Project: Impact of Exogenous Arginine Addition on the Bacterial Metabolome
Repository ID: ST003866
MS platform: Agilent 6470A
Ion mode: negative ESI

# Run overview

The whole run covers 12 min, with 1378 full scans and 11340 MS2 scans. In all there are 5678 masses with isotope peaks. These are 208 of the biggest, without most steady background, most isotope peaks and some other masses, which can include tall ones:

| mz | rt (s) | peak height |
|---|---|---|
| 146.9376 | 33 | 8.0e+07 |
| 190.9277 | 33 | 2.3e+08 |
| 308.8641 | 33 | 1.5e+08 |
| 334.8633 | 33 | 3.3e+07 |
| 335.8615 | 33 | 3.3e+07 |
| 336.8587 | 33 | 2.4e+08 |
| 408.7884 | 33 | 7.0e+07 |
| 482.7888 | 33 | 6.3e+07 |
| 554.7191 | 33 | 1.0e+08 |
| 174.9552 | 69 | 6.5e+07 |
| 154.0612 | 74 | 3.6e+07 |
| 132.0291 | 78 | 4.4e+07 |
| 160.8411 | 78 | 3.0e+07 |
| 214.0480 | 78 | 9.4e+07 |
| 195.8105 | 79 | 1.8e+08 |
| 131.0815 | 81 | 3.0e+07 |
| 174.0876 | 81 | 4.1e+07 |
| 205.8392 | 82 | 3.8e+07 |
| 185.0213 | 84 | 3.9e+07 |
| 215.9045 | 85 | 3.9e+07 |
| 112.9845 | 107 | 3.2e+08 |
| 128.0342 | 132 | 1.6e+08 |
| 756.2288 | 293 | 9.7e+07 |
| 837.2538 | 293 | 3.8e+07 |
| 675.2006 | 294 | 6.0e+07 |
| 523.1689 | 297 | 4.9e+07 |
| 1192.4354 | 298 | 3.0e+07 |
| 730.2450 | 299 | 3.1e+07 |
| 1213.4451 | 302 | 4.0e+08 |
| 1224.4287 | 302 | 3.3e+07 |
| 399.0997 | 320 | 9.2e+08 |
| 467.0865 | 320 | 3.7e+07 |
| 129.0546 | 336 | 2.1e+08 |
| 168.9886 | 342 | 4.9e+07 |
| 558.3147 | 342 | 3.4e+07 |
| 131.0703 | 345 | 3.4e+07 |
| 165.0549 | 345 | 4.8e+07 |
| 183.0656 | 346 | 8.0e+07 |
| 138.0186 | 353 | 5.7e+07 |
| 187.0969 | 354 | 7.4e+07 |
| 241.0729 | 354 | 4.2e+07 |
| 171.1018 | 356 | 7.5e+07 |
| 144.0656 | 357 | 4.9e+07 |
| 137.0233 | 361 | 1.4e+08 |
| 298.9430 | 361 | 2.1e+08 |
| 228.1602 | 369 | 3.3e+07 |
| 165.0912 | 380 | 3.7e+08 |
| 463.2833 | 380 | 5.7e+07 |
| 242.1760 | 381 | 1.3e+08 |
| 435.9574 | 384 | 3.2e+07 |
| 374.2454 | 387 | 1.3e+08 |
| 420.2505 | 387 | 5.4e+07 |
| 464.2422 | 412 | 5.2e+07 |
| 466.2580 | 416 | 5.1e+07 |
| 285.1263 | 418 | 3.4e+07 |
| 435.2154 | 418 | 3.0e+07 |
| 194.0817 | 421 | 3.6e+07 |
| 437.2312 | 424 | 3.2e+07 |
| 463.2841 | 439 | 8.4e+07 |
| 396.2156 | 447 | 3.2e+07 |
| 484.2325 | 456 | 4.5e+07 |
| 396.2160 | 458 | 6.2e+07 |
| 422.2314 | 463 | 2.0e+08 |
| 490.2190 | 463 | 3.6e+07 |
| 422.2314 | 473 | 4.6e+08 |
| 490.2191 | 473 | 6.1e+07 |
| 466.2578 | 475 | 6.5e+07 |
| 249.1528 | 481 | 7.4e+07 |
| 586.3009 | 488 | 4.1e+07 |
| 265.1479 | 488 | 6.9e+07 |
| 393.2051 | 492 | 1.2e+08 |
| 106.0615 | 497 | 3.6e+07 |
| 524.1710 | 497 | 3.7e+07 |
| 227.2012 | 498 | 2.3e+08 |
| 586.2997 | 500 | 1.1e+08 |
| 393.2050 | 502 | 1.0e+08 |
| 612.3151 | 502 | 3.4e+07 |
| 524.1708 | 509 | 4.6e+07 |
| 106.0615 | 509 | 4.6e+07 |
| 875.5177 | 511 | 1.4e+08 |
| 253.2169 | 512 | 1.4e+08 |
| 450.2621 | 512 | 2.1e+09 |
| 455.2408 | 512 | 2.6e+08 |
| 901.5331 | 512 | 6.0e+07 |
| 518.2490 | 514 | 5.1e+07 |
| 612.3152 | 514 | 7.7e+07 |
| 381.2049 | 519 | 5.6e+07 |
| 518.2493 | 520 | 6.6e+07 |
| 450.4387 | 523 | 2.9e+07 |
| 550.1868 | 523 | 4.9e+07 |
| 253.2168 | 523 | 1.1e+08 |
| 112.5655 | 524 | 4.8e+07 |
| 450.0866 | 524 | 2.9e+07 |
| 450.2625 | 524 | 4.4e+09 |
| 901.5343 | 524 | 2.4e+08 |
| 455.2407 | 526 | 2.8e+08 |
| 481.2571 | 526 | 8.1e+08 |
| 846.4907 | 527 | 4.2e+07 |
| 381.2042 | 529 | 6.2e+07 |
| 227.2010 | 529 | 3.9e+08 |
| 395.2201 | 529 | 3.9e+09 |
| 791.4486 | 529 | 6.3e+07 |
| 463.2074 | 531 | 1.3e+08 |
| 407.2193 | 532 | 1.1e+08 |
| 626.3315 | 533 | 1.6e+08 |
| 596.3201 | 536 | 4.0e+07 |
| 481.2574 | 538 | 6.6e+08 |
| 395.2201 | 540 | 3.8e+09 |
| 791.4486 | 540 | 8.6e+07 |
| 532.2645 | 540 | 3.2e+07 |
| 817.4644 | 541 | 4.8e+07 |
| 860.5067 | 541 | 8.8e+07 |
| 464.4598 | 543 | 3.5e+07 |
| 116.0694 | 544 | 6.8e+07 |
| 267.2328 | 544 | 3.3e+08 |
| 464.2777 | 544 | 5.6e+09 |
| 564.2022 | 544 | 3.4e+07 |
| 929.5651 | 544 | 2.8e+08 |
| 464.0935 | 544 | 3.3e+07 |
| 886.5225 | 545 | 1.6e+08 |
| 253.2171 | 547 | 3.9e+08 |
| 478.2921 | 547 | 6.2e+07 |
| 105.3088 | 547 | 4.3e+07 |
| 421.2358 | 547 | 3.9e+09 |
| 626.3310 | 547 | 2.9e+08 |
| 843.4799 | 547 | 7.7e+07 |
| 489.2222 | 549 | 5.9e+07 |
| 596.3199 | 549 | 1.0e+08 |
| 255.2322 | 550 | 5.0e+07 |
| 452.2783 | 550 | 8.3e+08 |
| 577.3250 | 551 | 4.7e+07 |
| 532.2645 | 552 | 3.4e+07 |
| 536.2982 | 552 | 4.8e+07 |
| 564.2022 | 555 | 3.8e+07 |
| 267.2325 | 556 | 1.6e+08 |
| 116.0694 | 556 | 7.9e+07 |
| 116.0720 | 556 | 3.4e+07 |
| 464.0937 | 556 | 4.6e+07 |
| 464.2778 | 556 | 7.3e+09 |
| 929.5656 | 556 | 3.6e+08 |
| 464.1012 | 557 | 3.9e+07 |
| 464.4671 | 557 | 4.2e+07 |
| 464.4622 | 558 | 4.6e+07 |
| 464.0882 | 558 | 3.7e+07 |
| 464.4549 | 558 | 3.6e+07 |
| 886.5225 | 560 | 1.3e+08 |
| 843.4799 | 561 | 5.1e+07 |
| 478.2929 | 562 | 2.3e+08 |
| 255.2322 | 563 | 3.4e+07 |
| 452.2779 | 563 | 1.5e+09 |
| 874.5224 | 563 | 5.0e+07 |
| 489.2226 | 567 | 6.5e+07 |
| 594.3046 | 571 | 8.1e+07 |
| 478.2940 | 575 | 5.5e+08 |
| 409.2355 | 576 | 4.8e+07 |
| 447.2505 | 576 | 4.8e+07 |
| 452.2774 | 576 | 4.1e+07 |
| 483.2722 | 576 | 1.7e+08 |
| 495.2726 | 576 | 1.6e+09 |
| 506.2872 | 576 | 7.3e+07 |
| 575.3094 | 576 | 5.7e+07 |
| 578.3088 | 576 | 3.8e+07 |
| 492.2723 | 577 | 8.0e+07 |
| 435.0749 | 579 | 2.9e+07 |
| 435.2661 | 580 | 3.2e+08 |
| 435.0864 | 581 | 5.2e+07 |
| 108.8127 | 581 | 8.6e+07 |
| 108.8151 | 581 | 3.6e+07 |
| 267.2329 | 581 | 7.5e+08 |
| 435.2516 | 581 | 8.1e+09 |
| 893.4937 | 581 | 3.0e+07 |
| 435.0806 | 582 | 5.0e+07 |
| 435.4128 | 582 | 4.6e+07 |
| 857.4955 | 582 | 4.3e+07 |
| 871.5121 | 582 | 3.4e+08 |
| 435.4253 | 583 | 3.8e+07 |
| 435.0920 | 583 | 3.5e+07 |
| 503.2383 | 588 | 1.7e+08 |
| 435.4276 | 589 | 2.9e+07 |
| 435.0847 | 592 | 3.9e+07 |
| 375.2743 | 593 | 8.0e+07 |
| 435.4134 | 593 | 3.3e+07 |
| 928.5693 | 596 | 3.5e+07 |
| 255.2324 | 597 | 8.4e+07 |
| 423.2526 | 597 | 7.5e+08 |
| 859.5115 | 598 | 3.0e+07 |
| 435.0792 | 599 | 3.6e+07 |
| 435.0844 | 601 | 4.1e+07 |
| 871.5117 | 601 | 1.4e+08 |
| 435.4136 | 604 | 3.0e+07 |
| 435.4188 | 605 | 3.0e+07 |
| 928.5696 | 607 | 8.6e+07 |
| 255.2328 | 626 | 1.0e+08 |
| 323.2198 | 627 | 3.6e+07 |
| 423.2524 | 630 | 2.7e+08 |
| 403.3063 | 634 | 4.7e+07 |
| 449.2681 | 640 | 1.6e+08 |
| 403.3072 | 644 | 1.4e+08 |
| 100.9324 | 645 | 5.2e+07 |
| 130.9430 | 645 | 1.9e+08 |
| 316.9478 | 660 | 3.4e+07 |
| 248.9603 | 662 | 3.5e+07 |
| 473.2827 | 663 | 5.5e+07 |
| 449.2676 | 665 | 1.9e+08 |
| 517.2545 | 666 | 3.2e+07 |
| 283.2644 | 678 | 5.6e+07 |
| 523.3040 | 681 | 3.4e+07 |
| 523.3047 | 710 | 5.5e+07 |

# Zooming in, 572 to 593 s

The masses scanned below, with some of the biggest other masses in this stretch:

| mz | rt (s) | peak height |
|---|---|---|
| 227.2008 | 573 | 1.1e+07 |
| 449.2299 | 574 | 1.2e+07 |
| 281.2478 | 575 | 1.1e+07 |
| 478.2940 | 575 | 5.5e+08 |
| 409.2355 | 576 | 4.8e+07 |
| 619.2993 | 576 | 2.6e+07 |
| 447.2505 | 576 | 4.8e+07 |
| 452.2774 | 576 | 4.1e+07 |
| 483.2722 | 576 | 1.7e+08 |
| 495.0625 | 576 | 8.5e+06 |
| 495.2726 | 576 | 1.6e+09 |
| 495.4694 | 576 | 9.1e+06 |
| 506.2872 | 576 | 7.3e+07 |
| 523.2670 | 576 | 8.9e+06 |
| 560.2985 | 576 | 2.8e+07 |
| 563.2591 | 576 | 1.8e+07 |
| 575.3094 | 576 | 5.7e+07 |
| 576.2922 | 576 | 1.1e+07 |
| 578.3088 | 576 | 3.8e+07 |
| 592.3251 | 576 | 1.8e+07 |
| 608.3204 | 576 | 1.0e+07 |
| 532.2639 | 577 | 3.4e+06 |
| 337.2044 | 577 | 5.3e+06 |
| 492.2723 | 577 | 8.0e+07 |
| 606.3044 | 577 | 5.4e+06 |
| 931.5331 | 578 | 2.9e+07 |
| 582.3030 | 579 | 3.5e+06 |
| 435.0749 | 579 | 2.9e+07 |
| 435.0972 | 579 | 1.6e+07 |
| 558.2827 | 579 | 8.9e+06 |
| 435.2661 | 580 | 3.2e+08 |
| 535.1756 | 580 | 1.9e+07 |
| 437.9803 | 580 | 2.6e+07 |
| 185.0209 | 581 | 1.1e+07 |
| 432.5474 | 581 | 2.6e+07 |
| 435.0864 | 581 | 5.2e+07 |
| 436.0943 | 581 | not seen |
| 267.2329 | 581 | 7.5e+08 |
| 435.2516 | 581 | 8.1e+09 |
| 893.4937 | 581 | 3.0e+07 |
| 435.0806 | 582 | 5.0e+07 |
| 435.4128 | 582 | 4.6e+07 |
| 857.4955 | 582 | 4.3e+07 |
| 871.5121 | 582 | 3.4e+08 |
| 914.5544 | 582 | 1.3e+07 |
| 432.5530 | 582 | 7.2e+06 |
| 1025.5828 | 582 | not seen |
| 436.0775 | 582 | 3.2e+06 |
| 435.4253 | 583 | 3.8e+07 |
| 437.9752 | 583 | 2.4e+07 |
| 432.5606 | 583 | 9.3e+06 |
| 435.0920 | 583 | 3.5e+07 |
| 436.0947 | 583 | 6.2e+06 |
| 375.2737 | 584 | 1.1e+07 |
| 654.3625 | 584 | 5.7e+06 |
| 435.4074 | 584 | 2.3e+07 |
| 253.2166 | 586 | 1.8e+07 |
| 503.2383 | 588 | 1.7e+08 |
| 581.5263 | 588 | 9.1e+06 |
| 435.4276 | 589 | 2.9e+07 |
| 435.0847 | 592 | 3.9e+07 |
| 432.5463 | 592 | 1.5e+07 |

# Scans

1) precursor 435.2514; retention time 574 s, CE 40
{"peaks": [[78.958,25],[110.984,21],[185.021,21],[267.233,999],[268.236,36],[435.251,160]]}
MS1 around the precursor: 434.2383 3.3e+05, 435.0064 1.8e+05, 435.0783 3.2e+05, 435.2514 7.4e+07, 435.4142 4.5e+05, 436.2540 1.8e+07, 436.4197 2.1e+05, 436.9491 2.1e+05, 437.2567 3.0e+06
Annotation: Likely formula C21H41O7P ([M-H]-, ion C21H40O7P-). Likely class: Glycerophospholipids. A better scan would help confirm this.
Structure candidates for C21H41O7P [M-H]-, most likely first:
  CCCCCCCC=CCCCCCCCC(=O)OCC(O)COP(=O)(O)OC (in silico) 0.10
  none of these 0.90
Peak assignments:
  267.233: C17H31O2-
  435.251: C21H40O7P- precursor

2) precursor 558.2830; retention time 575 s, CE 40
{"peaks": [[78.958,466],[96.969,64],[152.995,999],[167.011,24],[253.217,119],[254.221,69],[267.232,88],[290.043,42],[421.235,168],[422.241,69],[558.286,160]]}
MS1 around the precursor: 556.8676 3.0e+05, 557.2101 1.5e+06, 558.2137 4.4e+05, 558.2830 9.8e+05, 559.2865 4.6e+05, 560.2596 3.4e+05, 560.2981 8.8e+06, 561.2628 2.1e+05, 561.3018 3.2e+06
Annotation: Tentatively the lipid LPS 21:4 (C27H46NO9P, [M-H]-).
Peak assignments:
  78.958: O3P-
  96.969: H2O4P-
  152.995: C3H6O5P-
  253.217: C16H29O2-
  267.232: C17H31O2-
  421.235: C20H38O7P-
  558.286: C27H45NO9P- precursor

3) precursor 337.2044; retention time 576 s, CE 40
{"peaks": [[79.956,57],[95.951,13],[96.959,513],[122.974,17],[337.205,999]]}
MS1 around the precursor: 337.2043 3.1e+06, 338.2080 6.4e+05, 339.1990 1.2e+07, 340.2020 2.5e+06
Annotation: The ion is C16H33O5S-. Likely class: Organic sulfuric acids and derivatives.
Peak assignments:
  96.959: HO4S-
  337.205: C16H33O5S- precursor

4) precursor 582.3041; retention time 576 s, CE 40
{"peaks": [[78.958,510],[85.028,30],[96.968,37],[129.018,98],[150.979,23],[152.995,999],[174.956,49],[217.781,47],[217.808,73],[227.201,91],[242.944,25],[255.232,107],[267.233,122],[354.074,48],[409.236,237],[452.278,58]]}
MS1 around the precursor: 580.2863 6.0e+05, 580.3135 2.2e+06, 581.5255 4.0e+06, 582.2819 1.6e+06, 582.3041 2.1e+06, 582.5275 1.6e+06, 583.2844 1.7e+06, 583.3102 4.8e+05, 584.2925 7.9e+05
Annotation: The ion is C26H49NO11P-. Likely class: Glycerophospholipids.
Peak assignments:
  78.958: O3P-
  129.018: C5H5O4-
  152.995: C3H6O5P-
  227.201: C14H27O2-
  255.232: C16H31O2-
  267.233: C17H31O2-
  409.236: C19H38O7P-
  452.278: C21H43NO7P-

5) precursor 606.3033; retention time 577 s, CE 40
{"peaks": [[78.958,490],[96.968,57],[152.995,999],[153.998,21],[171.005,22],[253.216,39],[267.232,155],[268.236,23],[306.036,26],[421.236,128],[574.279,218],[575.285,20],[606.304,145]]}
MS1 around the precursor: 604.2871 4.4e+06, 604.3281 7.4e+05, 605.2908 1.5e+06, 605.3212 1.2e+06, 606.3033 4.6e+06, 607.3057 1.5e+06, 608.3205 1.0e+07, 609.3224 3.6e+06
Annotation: The ion is C28H49NO11P-. Likely class: Glycerophospholipids.
Peak assignments:
  78.958: O3P-
  96.968: H2O4P-
  152.995: C3H6O5P-
  267.232: C17H31O2-
  574.279: C27H45NO10P-
  606.304: C28H49NO11P- precursor

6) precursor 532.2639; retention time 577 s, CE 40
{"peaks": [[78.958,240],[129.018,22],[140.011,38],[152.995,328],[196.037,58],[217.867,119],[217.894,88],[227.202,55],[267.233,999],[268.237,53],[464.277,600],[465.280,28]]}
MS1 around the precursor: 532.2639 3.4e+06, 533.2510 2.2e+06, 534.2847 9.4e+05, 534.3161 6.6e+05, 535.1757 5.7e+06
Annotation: Ion formula probably C25H43NO9P-. This ion alone may not settle the call.
Peak assignments:
  78.958: O3P-
  152.995: C3H6O5P-
  196.037: C5H11NO5P-
  227.202: C14H27O2-
  267.233: C17H31O2-

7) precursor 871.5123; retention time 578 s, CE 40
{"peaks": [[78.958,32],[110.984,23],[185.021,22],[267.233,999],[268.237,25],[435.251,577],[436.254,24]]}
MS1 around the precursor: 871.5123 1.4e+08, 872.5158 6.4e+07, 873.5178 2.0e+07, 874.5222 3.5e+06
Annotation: Appears at about the same time as scan 1, and together they fit one molecule, C21H41O7P, as [M-H]- there and [2M-H]- here. That would make the ion C42H81O14P2-.
Peak assignments:
  267.233: C17H31O2-

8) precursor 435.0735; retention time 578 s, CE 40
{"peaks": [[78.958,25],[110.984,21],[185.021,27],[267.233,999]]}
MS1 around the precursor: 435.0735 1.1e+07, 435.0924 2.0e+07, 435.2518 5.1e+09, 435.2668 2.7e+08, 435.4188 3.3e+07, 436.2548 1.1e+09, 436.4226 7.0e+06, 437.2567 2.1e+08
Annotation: Likely multiply charged ion. This ion alone may not settle the call. The spectrum may be mixed.

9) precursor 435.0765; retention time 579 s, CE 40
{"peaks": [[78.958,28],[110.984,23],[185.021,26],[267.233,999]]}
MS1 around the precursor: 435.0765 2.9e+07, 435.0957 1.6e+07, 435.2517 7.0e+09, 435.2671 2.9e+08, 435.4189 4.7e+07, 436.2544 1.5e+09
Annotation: Likely multiply charged ion. This ion alone may not settle the call. The spectrum may be mixed.

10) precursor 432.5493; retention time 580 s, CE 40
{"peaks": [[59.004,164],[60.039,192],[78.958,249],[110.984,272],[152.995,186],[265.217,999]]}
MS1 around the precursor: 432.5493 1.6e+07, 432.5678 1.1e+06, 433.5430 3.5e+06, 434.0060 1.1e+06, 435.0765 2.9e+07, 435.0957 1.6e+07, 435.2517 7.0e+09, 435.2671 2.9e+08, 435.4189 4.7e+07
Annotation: Likely inorganic or metal-containing ion. A better scan would help confirm this.

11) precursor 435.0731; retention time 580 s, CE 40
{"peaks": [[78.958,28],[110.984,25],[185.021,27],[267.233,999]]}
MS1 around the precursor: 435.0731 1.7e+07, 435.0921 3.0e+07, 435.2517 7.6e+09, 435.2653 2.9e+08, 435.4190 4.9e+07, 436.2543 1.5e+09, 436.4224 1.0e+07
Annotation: Likely multiply charged ion. This ion alone may not settle the call. The spectrum may be mixed.

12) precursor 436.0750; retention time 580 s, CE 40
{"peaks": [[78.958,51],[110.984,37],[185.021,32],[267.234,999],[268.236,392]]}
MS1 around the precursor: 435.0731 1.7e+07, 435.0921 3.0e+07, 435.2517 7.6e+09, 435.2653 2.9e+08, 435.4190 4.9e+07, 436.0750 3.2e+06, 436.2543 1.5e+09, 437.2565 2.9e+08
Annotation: Likely multiply charged ion. This ion alone may not settle the call. The spectrum may be mixed.

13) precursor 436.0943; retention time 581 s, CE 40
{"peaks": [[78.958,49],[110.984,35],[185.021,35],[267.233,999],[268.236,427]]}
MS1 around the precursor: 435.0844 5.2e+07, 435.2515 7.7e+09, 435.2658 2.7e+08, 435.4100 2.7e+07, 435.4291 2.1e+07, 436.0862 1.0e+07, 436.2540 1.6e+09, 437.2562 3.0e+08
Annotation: Likely multiply charged ion. This ion alone may not settle the call.

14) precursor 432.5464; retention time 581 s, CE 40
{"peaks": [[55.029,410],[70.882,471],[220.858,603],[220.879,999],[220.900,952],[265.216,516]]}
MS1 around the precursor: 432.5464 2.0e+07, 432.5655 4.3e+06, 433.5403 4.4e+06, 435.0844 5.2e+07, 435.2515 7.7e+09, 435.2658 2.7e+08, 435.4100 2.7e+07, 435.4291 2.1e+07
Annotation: Likely inorganic or metal-containing ion.

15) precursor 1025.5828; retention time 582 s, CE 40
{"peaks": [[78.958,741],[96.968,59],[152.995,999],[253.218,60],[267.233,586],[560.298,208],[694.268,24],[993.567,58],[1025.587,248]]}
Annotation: Ion formula probably C47H92N2NaO16P2-. This ion alone may not settle the call.
Peak assignments:
  78.958: O3P-
  96.968: H2O4P-
  267.233: C17H31O2-
  1025.587: C47H92N2NaO16P2- precursor

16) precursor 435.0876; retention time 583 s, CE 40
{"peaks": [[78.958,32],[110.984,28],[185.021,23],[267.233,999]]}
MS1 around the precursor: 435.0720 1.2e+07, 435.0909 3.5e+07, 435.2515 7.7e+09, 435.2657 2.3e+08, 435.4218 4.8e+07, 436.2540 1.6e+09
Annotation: Likely multiply charged ion. This ion alone may not settle the call. The spectrum may be mixed.

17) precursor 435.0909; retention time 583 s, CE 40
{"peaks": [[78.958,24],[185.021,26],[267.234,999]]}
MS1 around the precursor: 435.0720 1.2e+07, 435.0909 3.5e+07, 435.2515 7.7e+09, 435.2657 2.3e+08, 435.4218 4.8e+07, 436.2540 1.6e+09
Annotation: Likely multiply charged ion. This ion alone may not settle the call. The spectrum may be mixed.

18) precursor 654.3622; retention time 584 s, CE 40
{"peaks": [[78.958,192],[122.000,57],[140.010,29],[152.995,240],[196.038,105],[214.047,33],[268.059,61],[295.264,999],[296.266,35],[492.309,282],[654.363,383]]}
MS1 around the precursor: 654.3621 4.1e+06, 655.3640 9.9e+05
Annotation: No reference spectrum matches. Tentative formulas, best first: C30H57NO12P-, score 0.71. The first would be C30H58NO12P as [M-H]-. Under C30H57NO12P-: assigned product ions: 492.309 C24H47NO7P-, 295.264 C19H35O2-, 196.038 C5H11NO5P-, 152.995 C3H6O5P-, 122.000 C2H5NO3P-, 78.958 O3P-. Mass differences fit C6H10O5 to 492.309.

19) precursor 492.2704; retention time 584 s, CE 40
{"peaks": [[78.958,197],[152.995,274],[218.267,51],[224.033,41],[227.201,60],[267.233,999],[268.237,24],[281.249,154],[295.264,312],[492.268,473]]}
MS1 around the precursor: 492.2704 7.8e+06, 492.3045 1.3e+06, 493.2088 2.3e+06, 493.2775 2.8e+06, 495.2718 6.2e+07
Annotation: [M-H]- of C23H44NO8P; a weak lead is CCCCCCC=CCCCCCCCC(=O)OCC(O)COP(=O)(O)OCCNC(C)=O or something close to it. Likely class: Glycerophospholipids.
Peak assignments:
  78.958: O3P-
  152.995: C3H6O5P-
  227.201: C14H27O2-
  267.233: C17H31O2-
  281.249: C18H33O2-
  295.264: C19H35O2-
  492.268: C23H43NO8P- precursor

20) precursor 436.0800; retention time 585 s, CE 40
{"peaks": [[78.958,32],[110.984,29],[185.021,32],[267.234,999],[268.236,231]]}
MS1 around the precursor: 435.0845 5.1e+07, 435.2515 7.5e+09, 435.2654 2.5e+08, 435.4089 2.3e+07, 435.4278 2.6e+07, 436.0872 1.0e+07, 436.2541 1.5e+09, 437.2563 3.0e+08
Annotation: Likely multiply charged ion. This ion alone may not settle the call.

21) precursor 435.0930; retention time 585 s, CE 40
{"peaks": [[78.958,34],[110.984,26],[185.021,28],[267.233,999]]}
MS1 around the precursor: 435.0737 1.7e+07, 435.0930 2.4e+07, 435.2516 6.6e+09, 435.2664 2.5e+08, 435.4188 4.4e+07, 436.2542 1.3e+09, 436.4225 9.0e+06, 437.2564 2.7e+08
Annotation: Likely multiply charged ion. This ion alone may not settle the call. The spectrum may be mixed.

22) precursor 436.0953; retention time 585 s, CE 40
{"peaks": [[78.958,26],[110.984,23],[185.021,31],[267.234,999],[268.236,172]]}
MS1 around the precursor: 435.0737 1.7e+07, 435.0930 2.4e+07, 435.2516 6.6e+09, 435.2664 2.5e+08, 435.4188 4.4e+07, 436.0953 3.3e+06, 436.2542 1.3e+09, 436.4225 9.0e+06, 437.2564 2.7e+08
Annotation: Likely multiply charged ion. This ion alone may not settle the call. The spectrum may be mixed.

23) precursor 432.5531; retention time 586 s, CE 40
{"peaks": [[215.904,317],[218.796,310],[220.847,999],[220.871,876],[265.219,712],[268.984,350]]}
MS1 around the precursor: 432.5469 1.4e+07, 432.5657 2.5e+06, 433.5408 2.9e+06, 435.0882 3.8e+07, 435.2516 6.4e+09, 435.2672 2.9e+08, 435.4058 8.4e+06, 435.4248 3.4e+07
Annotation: Likely inorganic or metal-containing ion.

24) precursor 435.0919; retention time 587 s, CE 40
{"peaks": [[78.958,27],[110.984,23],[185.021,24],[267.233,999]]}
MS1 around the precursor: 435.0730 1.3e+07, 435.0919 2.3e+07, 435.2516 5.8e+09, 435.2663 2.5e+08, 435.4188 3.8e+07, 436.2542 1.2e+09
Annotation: Likely multiply charged ion. This ion alone may not settle the call. The spectrum may be mixed.

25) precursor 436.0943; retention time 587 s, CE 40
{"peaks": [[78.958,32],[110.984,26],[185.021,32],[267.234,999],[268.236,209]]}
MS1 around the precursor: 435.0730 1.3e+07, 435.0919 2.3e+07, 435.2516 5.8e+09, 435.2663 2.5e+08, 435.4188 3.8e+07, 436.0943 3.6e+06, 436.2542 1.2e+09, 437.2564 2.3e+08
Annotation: Likely multiply charged ion. This ion alone may not settle the call. The spectrum may be mixed.

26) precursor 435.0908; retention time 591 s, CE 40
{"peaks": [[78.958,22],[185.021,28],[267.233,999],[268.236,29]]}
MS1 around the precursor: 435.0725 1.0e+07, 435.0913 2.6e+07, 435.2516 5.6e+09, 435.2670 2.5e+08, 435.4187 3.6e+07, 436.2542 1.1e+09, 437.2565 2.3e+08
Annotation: Likely multiply charged ion. This ion alone may not settle the call. The spectrum may be mixed.

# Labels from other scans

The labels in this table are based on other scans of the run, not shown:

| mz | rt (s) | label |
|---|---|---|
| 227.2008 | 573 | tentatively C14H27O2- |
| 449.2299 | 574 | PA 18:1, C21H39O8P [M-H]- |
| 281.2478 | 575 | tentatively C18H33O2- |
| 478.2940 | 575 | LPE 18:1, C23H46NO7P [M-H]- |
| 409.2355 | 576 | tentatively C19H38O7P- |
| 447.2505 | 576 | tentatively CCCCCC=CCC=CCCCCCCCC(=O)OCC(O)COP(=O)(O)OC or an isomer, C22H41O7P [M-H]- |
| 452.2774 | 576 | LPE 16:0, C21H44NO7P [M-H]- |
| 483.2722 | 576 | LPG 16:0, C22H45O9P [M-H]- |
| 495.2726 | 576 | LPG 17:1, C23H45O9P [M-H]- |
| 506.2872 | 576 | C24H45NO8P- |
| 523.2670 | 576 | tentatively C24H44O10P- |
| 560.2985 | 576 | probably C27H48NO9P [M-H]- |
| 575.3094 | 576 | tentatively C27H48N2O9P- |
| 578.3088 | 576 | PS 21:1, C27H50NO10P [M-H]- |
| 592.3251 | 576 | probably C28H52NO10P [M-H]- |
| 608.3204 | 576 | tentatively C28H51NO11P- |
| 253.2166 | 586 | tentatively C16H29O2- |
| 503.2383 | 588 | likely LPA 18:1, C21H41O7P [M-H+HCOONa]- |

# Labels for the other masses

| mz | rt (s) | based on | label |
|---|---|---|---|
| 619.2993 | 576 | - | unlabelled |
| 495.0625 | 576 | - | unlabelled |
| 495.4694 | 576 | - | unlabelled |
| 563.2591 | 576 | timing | probably [M-H+HCOONa]- of the molecule that gives 495.2726 (LPG 17:1) |
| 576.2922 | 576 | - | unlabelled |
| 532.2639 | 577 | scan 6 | tentatively C25H43NO9P- |
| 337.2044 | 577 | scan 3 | C16H33O5S- |
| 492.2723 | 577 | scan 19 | tentatively CCCCCCC=CCCCCCCCC(=O)OCC(O)COP(=O)(O)OCCNC(C)=O or an isomer, C23H44NO8P [M-H]- |
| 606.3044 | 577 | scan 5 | C28H49NO11P- |
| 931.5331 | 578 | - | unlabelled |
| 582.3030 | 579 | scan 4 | C26H49NO11P- |
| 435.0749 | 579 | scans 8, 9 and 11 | probably a multiply charged ion |
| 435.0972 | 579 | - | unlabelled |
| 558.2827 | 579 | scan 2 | tentatively LPS 21:4, C27H46NO9P [M-H]- |
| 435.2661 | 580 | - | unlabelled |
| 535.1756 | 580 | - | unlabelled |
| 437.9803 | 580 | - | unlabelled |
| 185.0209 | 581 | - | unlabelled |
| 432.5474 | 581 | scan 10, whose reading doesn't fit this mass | unlabelled |
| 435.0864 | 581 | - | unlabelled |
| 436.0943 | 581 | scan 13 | probably a multiply charged ion (not in the survey scan, so doubtful) |
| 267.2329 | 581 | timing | probably an in-source fragment of the molecule that gives 435.2516 (C21H41O7P) |
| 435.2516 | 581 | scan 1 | probably C21H41O7P [M-H]- |
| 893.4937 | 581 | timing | probably [2M+Na-2H]- of the molecule that gives 435.2516 (C21H41O7P) |
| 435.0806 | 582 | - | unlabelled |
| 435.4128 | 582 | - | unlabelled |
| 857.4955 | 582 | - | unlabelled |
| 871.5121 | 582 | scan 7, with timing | probably [2M-H]- of the molecule that gives 435.2516 (C21H41O7P) |
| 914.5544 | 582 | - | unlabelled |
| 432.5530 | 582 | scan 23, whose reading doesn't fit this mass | unlabelled |
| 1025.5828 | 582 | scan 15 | tentatively C47H92N2NaO16P2- (not in the survey scan, so doubtful) |
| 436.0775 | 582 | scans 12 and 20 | probably a multiply charged ion |
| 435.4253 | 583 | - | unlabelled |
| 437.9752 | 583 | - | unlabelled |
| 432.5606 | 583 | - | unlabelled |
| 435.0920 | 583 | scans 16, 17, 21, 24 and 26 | probably a multiply charged ion |
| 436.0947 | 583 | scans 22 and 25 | probably a multiply charged ion |
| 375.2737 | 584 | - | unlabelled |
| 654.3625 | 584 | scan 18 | unlabelled |
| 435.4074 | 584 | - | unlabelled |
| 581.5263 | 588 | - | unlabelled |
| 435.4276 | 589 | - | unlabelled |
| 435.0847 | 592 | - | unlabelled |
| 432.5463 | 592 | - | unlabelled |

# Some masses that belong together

- At 576 s, 2 masses probably come from one molecule, LPG 17:1 (C23H45O9P): 495.2726 [M-H]- and 563.2591 [M-H+HCOONa]-.
- At 581 s, 4 masses probably come from one molecule, C21H41O7P: 435.2516 [M-H]-, 871.5121 [2M-H]-, 893.4937 [2M+Na-2H]- and 267.2329 fragment.